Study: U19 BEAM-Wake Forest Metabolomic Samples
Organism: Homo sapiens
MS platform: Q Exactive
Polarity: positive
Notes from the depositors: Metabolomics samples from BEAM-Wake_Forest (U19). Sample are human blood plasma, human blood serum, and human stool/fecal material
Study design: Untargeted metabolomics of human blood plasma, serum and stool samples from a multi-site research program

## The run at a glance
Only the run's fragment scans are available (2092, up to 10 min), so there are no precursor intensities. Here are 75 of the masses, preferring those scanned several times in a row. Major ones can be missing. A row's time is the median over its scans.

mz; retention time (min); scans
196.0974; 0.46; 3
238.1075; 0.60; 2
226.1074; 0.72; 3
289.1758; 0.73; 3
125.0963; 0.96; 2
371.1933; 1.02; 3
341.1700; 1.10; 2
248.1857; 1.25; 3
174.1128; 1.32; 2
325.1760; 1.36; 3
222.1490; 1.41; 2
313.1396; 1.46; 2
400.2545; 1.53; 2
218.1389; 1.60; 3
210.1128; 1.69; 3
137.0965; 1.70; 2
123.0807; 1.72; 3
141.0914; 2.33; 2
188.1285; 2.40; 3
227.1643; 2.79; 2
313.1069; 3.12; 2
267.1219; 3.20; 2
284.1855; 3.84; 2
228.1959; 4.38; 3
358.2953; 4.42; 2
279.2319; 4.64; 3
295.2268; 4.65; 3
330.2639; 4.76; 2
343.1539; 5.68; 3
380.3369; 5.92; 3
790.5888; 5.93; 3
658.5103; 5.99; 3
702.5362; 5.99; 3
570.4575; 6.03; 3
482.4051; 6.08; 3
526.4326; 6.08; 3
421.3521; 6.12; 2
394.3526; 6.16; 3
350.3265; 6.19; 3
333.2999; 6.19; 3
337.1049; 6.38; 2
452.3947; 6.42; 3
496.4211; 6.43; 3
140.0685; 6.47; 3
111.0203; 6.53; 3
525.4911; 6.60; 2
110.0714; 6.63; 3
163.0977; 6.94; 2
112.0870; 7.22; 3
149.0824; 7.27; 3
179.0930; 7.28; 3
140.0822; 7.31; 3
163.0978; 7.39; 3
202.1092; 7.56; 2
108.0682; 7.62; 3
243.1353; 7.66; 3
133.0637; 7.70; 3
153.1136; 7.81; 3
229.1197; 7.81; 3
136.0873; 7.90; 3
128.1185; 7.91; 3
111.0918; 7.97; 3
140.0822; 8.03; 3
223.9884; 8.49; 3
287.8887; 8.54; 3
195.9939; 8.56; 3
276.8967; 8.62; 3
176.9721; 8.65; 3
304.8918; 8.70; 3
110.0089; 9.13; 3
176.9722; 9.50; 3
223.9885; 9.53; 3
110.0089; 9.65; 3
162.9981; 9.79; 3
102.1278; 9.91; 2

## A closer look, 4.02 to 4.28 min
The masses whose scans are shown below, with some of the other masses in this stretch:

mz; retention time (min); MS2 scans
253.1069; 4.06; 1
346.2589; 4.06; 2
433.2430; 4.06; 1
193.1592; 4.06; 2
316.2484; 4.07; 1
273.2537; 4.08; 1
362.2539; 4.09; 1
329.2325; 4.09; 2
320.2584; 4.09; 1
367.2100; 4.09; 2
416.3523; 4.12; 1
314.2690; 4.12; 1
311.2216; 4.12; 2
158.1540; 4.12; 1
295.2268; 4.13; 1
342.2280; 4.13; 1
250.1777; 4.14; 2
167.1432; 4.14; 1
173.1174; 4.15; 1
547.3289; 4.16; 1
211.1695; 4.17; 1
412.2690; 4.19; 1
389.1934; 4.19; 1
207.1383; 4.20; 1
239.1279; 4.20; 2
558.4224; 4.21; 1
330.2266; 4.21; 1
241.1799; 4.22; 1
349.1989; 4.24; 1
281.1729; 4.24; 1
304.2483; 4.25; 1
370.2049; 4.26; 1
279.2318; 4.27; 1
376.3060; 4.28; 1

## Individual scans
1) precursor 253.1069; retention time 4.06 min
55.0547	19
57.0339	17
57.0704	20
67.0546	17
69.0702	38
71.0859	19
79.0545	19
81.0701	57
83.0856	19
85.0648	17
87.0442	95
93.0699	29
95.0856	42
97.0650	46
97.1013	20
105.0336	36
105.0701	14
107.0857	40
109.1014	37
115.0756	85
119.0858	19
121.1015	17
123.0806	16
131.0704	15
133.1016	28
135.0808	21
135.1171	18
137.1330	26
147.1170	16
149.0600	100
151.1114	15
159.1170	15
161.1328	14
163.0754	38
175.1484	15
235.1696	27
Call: Best ion formula, uncertain: C13H17O5+.
Peak formulas, by exact mass: 55.0547 C4H7+ (C9H10O5 lost) | 57.0339 C3H5O+ (C10H12O4 lost) | 57.0704 C4H9+ (C9H8O5 lost) | 67.0546 C5H7+ (C8H10O5 lost) | 69.0702 C5H9+ (C8H8O5 lost) | 71.0859 C5H11+ (C8H6O5 lost) | 79.0545 C6H7+ (C7H10O5 lost) | 81.0701 C6H9+ (C7H8O5 lost) | 83.0856 C6H11+ (C7H6O5 lost) | 85.0648 C5H9O+ (C8H8O4 lost) | 87.0442 C4H7O2+ (C9H10O3 lost) | 93.0699 C7H9+ (C6H8O5 lost) | 95.0856 C7H11+ (C6H6O5 lost) | 97.0650 C6H9O+ (C7H8O4 lost) | 97.1013 C7H13+ (C6H4O5 lost) | 105.0336 C7H5O+ (C6H12O4 lost) | 105.0701 C8H9+ (C5H8O5 lost) | 107.0857 C8H11+ (C5H6O5 lost) | 109.1014 C8H13+ (C5H4O5 lost) | 115.0756 C6H11O2+ (C7H6O3 lost) | 119.0858 C9H11+ (C4H6O5 lost) | 121.1015 C9H13+ (C4H4O5 lost) | 123.0806 C8H11O+ (C5H6O4 lost) | 131.0704 C6H11O3+ (C7H6O2 lost) | 133.1016 C10H13+ (C3H4O5 lost) | 135.0808 C9H11O+ (C4H6O4 lost) | 135.1171 C10H15+ (C3H2O5 lost) | 137.1330 C10H17+ (C3O5 lost) | 147.1170 C11H15+ (C2H2O5 lost) | 149.0600 C9H9O2+ (C4H8O3 lost) | 151.1114 C10H15O+ (C3H2O4 lost) | 163.0754 C10H11O2+ (C3H6O3 lost)

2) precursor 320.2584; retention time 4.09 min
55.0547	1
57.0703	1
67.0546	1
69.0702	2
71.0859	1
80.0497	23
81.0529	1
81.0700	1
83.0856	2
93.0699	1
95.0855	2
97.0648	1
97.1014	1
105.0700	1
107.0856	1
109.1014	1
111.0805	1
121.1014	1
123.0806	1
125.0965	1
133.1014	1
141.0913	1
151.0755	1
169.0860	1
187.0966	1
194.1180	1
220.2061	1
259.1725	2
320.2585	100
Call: Ion formula C20H34NO2+; adduct and structure open.
Peak formulas, by exact mass: 55.0547 C4H7+ | 57.0703 C4H9+ | 69.0702 C5H9+ | 80.0497 C5H6N+ | 81.0700 C6H9+ | 83.0856 C6H11+ | 95.0855 C7H11+ | 220.2061 C15H26N+ (C5H8O2 lost) | 320.2585 C20H34NO2+ (precursor)
Structure candidates for C20H34NO2 [M]+, most likely first: 15-pyridin-1-ium-1-ylpentadecanoic acid, O=C(O)CCCCCCCCCCCCCC[n+]1ccccc1 (0.26) | something else (0.74)

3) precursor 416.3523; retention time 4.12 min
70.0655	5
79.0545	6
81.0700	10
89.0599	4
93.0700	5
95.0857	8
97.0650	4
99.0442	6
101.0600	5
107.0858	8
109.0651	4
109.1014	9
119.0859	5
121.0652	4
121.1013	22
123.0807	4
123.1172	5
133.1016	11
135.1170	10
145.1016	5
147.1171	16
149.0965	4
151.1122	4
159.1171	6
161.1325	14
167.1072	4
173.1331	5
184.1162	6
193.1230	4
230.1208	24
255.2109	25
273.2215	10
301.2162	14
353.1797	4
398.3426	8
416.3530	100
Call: Tentatively Tomatidine, CC1CCC2(NC1)OC1CC3C4CCC5CC(O)CCC5(C)C4CCC3(C)C1C2C (C27H45NO2, [M+H]+).
Peak formulas, by exact mass: 70.0655 C4H8N+ | 79.0545 C6H7+ | 81.0700 C6H9+ | 93.0700 C7H9+ | 95.0857 C7H11+ | 97.0650 C6H9O+ | 99.0442 C5H7O2+ | 101.0600 C5H9O2+ | 107.0858 C8H11+ | 109.0651 C7H9O+ | 109.1014 C8H13+ | 119.0859 C9H11+ | 121.0652 C8H9O+ | 121.1013 C9H13+ | 123.0807 C8H11O+ | 123.1172 C9H15+ | 133.1016 C10H13+ | 135.1170 C10H15+ | 145.1016 C11H13+ | 147.1171 C11H15+ | 149.0965 C10H13O+ | 151.1122 C10H15O+ | 159.1171 C12H15+ | 161.1325 C12H17+ | 167.1072 C10H15O2+ | 173.1331 C13H17+ | 193.1230 C12H17O2+ | 255.2109 C19H27+ (C8H19NO2 lost) | 273.2215 C19H29O+ (C8H17NO lost) | 301.2162 C20H29O2+ (C7H17N lost) | 398.3426 C27H44NO+ (H2O lost) | 416.3530 C27H46NO2+ (precursor)
Structure candidates for C27H45NO2 [M+H]+, most likely first: Tomatidine, CC1CCC2(NC1)OC1CC3C4CCC5CC(O)CCC5(C)C4CCC3(C)C1C2C (0.61) | CC1=C(CCC(C)CN)OC2CC3C4CCC5CC(O)CCC5(C)C4CCC3(C)C12 (0.13) | Jurubidine, CC1CCC2(OC1)OC1CC3C4CCC5CC(N)CCC5(C)C4CCC3(C)C1C2C (0.05) | something else (0.21)

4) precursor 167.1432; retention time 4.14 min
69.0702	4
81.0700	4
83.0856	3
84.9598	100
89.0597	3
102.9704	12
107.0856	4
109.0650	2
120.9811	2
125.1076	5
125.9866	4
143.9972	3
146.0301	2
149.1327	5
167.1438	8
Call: Ion formula C11H19O+; adduct and structure open. Much of the strong signal is not assigned to this ion.

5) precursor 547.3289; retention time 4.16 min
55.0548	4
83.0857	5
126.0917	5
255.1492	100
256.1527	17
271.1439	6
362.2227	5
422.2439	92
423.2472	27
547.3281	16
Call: Ion C32H43N4O4+, likely [M+H]+ of C32H42N4O4; structure open. Class: Tetrapyrroles and derivatives.
Peak formulas, by exact mass: 55.0548 C4H7+ | 83.0857 C6H11+ | 126.0917 C7H12NO+ | 255.1492 C16H19N2O+ | 271.1439 C16H19N2O2+ | 362.2227 C23H28N3O+ (C9H15NO3 lost) | 422.2439 C25H32N3O3+ (C7H11NO lost) | 547.3281 C32H43N4O4+ (precursor)

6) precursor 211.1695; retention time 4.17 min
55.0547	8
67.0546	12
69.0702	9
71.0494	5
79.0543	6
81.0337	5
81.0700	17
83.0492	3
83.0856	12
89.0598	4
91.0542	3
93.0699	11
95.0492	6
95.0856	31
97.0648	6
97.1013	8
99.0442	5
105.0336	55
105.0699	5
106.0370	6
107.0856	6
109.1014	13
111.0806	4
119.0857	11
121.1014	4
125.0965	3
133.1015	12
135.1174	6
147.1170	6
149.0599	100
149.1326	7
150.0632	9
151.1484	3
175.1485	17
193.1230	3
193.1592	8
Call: Ion C13H23O2+, likely [M+H]+ of C13H22O2; structure open.

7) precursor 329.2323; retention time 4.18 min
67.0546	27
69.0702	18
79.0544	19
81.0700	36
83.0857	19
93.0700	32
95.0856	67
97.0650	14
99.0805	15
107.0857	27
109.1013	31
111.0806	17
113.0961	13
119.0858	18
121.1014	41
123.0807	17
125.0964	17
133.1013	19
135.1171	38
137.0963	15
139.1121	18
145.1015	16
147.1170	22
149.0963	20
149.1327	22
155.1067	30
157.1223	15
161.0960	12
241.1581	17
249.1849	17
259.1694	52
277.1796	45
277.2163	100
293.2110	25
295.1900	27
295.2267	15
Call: Ion C18H33O5+, likely [M+H]+ of C18H32O5; structure open.
Peak formulas, by exact mass: 67.0546 C5H7+ | 69.0702 C5H9+ | 79.0544 C6H7+ | 81.0700 C6H9+ | 83.0857 C6H11+ | 93.0700 C7H9+ | 95.0856 C7H11+ | 97.0650 C6H9O+ | 99.0805 C6H11O+ | 107.0857 C8H11+ | 109.1013 C8H13+ | 111.0806 C7H11O+ | 113.0961 C7H13O+ | 119.0858 C9H11+ | 121.1014 C9H13+ | 123.0807 C8H11O+ | 125.0964 C8H13O+ | 133.1013 C10H13+ | 135.1171 C10H15+ (C8H18O5 lost) | 137.0963 C9H13O+ (C9H20O4 lost) | 139.1121 C9H15O+ (C9H18O4 lost) | 145.1015 C11H13+ | 147.1170 C11H15+ | 149.0963 C10H13O+ | 149.1327 C11H17+ (C7H16O5 lost) | 155.1067 C9H15O2+ (C9H18O3 lost) | 157.1223 C9H17O2+ (C9H16O3 lost) | 161.0960 C11H13O+ | 241.1581 C17H21O+ | 249.1849 C16H25O2+ | 259.1694 C17H23O2+ | 277.1796 C17H25O3+ | 293.2110 C18H29O3+ (2 H2O lost) | 295.1900 C17H27O4+

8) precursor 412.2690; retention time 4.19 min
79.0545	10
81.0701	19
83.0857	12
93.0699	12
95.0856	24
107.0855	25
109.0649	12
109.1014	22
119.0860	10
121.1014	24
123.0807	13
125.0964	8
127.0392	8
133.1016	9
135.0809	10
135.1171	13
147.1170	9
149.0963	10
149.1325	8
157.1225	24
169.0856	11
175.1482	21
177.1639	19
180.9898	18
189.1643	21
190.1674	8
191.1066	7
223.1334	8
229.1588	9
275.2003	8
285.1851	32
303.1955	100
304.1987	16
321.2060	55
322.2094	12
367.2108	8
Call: Best ion formula, uncertain: C22H38NO6+.
Peak formulas, by exact mass: 79.0545 C6H7+ | 81.0701 C6H9+ | 83.0857 C6H11+ | 93.0699 C7H9+ | 95.0856 C7H11+ | 107.0855 C8H11+ | 109.0649 C7H9O+ | 109.1014 C8H13+ | 119.0860 C9H11+ | 121.1014 C9H13+ | 123.0807 C8H11O+ | 125.0964 C8H13O+ | 127.0392 C6H7O3+ | 133.1016 C10H13+ | 135.0809 C9H11O+ | 135.1171 C10H15+ | 147.1170 C11H15+ | 149.0963 C10H13O+ | 149.1325 C11H17+ | 157.1225 C9H17O2+ | 169.0856 C9H13O3+ | 175.1482 C13H19+ | 177.1639 C13H21+ | 189.1643 C14H21+ | 191.1066 C12H15O2+ | 223.1334 C13H19O3+ (C9H19NO3 lost) | 275.2003 C18H27O2+ (C4H11NO4 lost) | 285.1851 C19H25O2+ | 303.1955 C19H27O3+ | 321.2060 C19H29O4+ (C3H9NO2 lost) | 367.2108 C20H31O6+ (C2H7N lost)

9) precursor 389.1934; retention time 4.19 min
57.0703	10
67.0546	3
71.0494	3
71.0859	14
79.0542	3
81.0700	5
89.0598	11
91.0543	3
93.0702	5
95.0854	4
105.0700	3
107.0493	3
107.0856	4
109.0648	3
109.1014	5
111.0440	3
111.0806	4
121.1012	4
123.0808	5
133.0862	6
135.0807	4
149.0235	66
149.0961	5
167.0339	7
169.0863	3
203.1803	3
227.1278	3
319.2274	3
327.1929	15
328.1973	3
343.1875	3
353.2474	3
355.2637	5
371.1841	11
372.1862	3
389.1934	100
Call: Best ion formula, uncertain: C20H30NaO6+.
Peak formulas, by exact mass: 57.0703 C4H9+ | 67.0546 C5H7+ | 71.0494 C4H7O+ | 71.0859 C5H11+ | 81.0700 C6H9+ | 89.0598 C4H9O2+ | 91.0543 C7H7+ | 93.0702 C7H9+ | 95.0854 C7H11+ | 105.0700 C8H9+ | 107.0493 C7H7O+ | 107.0856 C8H11+ | 109.0648 C7H9O+ | 109.1014 C8H13+ | 111.0440 C6H7O2+ | 111.0806 C7H11O+ | 121.1012 C9H13+ | 123.0808 C8H11O+ | 133.0862 C6H13O3+ | 135.0807 C9H11O+ | 149.0235 C8H5O3+ | 149.0961 C10H13O+ | 167.0339 C8H7O4+ | 169.0863 C9H13O3+ | 227.1278 C12H19O4+ (C8H11NaO2 lost) | 327.1929 C19H28NaO3+ (CH2O3 lost) | 371.1841 C20H28NaO5+ (H2O lost) | 389.1934 C20H30NaO6+ (precursor)

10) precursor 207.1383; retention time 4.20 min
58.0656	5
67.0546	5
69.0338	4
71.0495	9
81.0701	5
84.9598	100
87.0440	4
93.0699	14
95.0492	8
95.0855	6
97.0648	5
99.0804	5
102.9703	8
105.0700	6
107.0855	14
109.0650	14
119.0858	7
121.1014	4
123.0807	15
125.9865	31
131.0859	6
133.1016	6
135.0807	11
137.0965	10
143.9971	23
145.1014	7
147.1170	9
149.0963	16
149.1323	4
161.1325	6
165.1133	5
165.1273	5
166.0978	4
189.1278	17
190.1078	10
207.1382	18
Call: Ion C13H19O2+, likely [M+H]+ of C13H18O2; structure open. Much of the strong signal is not assigned to this ion.

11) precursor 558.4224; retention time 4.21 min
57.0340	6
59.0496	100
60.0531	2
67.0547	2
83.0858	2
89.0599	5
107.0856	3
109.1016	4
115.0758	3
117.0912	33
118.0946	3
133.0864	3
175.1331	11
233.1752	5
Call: [M+NH4]+ of C27H56O10, probably PPG (9), CC(O)COC(C)COC(C)COC(C)COC(C)COC(C)COC(C)COC(C)COC(C)CO. Class: Organooxygen compounds.
Peak formulas, by exact mass: 57.0340 C3H5O+ | 59.0496 C3H7O+ | 89.0599 C4H9O2+ (*COC(C)CO) | 117.0912 C6H13O2+ | 175.1331 C9H19O3+ | 233.1752 C12H25O4+
Structure candidates for C27H56O10 [M+NH4]+, most likely first: PPG (9), CC(O)COC(C)COC(C)COC(C)COC(C)COC(C)COC(C)COC(C)COC(C)CO (0.88) | something else (0.12)

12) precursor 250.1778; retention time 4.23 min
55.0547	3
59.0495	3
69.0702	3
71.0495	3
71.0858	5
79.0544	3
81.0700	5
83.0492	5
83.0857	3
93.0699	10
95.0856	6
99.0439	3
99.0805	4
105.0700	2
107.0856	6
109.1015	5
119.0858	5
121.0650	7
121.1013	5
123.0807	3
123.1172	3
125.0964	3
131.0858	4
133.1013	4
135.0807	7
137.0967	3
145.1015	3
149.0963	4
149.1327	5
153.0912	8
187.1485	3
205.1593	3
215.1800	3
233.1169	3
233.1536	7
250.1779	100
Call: [M+Na]+ of C13H25NO2; a weak lead is 13-aminotridec-8-enoic acid, NCCCCC=CCCCCCCC(=O)O or something close to it. Class: Fatty Acyls. Another ion of the same compound would help confirm this.
Peak formulas, by exact mass: 55.0547 C4H7+ (C9H18NNaO2 lost) | 59.0495 C3H7O+ (C10H18NNaO lost) | 69.0702 C5H9+ (C8H16NNaO2 lost) | 71.0495 C4H7O+ (C9H18NNaO lost) | 71.0858 C5H11+ (C8H14NNaO2 lost) | 79.0544 C6H7+ | 81.0700 C6H9+ (C7H16NNaO2 lost) | 83.0492 C5H7O+ (C8H18NNaO lost) | 83.0857 C6H11+ (C7H14NNaO2 lost) | 93.0699 C7H9+ | 95.0856 C7H11+ (C6H14NNaO2 lost) | 99.0439 C5H7O2+ (C8H18NNa lost) | 99.0805 C6H11O+ (C7H14NNaO lost) | 105.0700 C8H9+ | 107.0856 C8H11+ | 109.1015 C8H13+ (C5H12NNaO2 lost) | 119.0858 C9H11+ | 121.0650 C8H9O+ | 121.1013 C9H13+ | 123.0807 C8H11O+ | 123.1172 C9H15+ (C4H10NNaO2 lost) | 125.0964 C8H13O+ (C5H12NNaO lost) | 131.0858 C10H11+ | 133.1013 C10H13+ | 135.0807 C9H11O+ | 137.0967 C9H13O+ | 145.1015 C11H13+ | 149.0963 C10H13O+ | 149.1327 C11H17+ | 153.0912 C9H13O2+ | 250.1779 C13H25NNaO2+ (precursor)

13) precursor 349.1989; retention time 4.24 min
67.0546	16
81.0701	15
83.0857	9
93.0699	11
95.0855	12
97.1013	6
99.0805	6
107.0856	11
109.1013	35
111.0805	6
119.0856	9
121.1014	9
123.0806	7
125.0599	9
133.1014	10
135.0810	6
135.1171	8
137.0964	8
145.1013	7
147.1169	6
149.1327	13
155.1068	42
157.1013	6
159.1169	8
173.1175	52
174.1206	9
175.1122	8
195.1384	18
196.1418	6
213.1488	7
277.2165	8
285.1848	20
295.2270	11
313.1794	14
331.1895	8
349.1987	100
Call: Ion C18H30NaO5+, likely [M+Na]+ of C18H30O5; structure open. Another ion of the same compound would help confirm this.
Peak formulas, by exact mass: 67.0546 C5H7+ | 81.0701 C6H9+ | 83.0857 C6H11+ | 93.0699 C7H9+ | 95.0855 C7H11+ | 97.1013 C7H13+ | 99.0805 C6H11O+ | 107.0856 C8H11+ | 109.1013 C8H13+ | 111.0805 C7H11O+ | 119.0856 C9H11+ | 121.1014 C9H13+ | 123.0806 C8H11O+ | 125.0599 C7H9O2+ | 133.1014 C10H13+ | 135.0810 C9H11O+ | 135.1171 C10H15+ | 137.0964 C9H13O+ | 145.1013 C11H13+ | 147.1169 C11H15+ | 149.1327 C11H17+ | 155.1068 C9H15O2+ (C9H15NaO3 lost) | 157.1013 C12H13+ | 159.1169 C12H15+ | 173.1175 C9H17O3+ (C9H13NaO2 lost) | 175.1122 C12H15O+ | 195.1384 C12H19O2+ (C6H11NaO3 lost) | 213.1488 C12H21O3+ (C6H9NaO2 lost) | 331.1895 C18H28NaO4+ (H2O lost) | 349.1987 C18H30NaO5+ (precursor)

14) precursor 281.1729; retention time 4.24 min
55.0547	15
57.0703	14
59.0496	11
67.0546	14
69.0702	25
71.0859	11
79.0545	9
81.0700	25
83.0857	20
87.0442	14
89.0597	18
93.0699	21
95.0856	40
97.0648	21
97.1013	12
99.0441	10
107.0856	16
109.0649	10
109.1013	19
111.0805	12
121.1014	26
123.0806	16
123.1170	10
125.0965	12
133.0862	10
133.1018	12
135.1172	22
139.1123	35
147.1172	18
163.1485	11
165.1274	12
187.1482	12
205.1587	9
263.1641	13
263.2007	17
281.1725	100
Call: Best ion formula, uncertain: C14H26NaO4+. This spectrum alone may not be enough to confirm it.
Peak formulas, by exact mass: 55.0547 C4H7+ | 57.0703 C4H9+ | 59.0496 C3H7O+ | 67.0546 C5H7+ | 69.0702 C5H9+ | 71.0859 C5H11+ | 79.0545 C6H7+ | 81.0700 C6H9+ | 83.0857 C6H11+ (C8H15NaO4 lost) | 87.0442 C4H7O2+ (C10H19NaO2 lost) | 93.0699 C7H9+ | 95.0856 C7H11+ (C7H15NaO4 lost) | 97.0648 C6H9O+ (C8H17NaO3 lost) | 97.1013 C7H13+ (C7H13NaO4 lost) | 99.0441 C5H7O2+ (C9H19NaO2 lost) | 107.0856 C8H11+ | 109.0649 C7H9O+ | 109.1013 C8H13+ (C6H13NaO4 lost) | 111.0805 C7H11O+ (C7H15NaO3 lost) | 121.1014 C9H13+ | 123.0806 C8H11O+ | 123.1170 C9H15+ (C5H11NaO4 lost) | 125.0965 C8H13O+ (C6H13NaO3 lost) | 133.1018 C10H13+ | 135.1172 C10H15+ | 139.1123 C9H15O+ (C5H11NaO3 lost) | 147.1172 C11H15+ | 163.1485 C12H19+ | 165.1274 C11H17O+ | 187.1482 C14H19+ | 205.1587 C14H21O+ | 281.1725 C14H26NaO4+ (precursor)

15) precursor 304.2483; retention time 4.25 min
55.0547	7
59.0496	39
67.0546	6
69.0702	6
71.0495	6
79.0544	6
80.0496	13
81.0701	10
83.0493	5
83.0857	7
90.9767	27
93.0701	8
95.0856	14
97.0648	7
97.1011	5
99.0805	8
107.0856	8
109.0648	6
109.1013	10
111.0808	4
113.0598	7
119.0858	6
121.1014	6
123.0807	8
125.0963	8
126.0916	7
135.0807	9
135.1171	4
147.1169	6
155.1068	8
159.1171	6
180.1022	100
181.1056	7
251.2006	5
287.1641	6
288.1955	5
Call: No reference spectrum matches. Formula: undetermined. Fragments with one fitting formula: 99.0805 C6H11O+, 97.0648 C6H9O+, 95.0856 C7H11+, 93.0701 C7H9+, 83.0857 C6H11+, 81.0701 C6H9+, 80.0496 C5H6N+, 79.0544 C6H7+, 71.0495 C4H7O+, 69.0702 C5H9+, 67.0546 C5H7+, 59.0496 C3H7O+, 55.0547 C4H7+.

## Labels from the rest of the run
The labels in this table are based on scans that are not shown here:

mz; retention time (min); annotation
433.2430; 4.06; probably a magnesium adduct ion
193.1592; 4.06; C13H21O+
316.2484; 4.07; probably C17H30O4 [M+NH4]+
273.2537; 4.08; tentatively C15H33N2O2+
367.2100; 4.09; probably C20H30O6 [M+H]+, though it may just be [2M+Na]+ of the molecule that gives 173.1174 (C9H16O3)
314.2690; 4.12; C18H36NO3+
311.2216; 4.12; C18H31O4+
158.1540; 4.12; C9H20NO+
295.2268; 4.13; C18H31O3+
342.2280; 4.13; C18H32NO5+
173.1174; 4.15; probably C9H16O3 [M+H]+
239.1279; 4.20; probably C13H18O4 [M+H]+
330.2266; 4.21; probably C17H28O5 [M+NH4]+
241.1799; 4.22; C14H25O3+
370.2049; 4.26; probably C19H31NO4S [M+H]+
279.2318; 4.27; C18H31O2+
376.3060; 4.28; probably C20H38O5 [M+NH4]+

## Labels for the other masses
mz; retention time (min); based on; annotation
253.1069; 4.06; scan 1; tentatively C13H17O5+
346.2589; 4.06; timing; probably [M+NH4]+ of the molecule that gives 329.2325 (C18H32O5)
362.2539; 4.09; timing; probably [2M+NH4]+ of the molecule that gives 173.1174 (C9H16O3)
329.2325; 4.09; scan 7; probably C18H32O5 [M+H]+
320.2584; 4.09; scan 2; C20H34NO2+
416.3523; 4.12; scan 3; tentatively Tomatidine, C27H45NO2 [M+H]+
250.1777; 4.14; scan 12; tentatively 13-aminotridec-8-enoic acid or an isomer, C13H25NO2 [M+Na]+
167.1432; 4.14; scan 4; probably C11H19O+ (the spectrum may be mixed)
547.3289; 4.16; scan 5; probably C32H42N4O4 [M+H]+
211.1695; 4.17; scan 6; probably C13H22O2 [M+H]+
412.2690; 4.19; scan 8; tentatively C22H38NO6+
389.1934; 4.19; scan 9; tentatively C20H30NaO6+
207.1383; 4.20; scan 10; probably C13H18O2 [M+H]+ (the spectrum may be mixed)
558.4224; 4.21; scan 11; likely PPG (9), C27H56O10 [M+NH4]+, usually a lab contaminant
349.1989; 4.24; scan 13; probably C18H30O5 [M+Na]+
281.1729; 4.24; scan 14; tentatively C14H26NaO4+
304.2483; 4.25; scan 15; not assigned

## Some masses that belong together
- At 4.09 min, 2 masses probably come from one molecule, C18H32O5: 329.2325 [M+H]+ and 346.2589 [M+NH4]+.
- At 4.15 min, 2 masses probably come from one molecule, C9H16O3: 173.1174 [M+H]+ and 362.2539 [2M+NH4]+.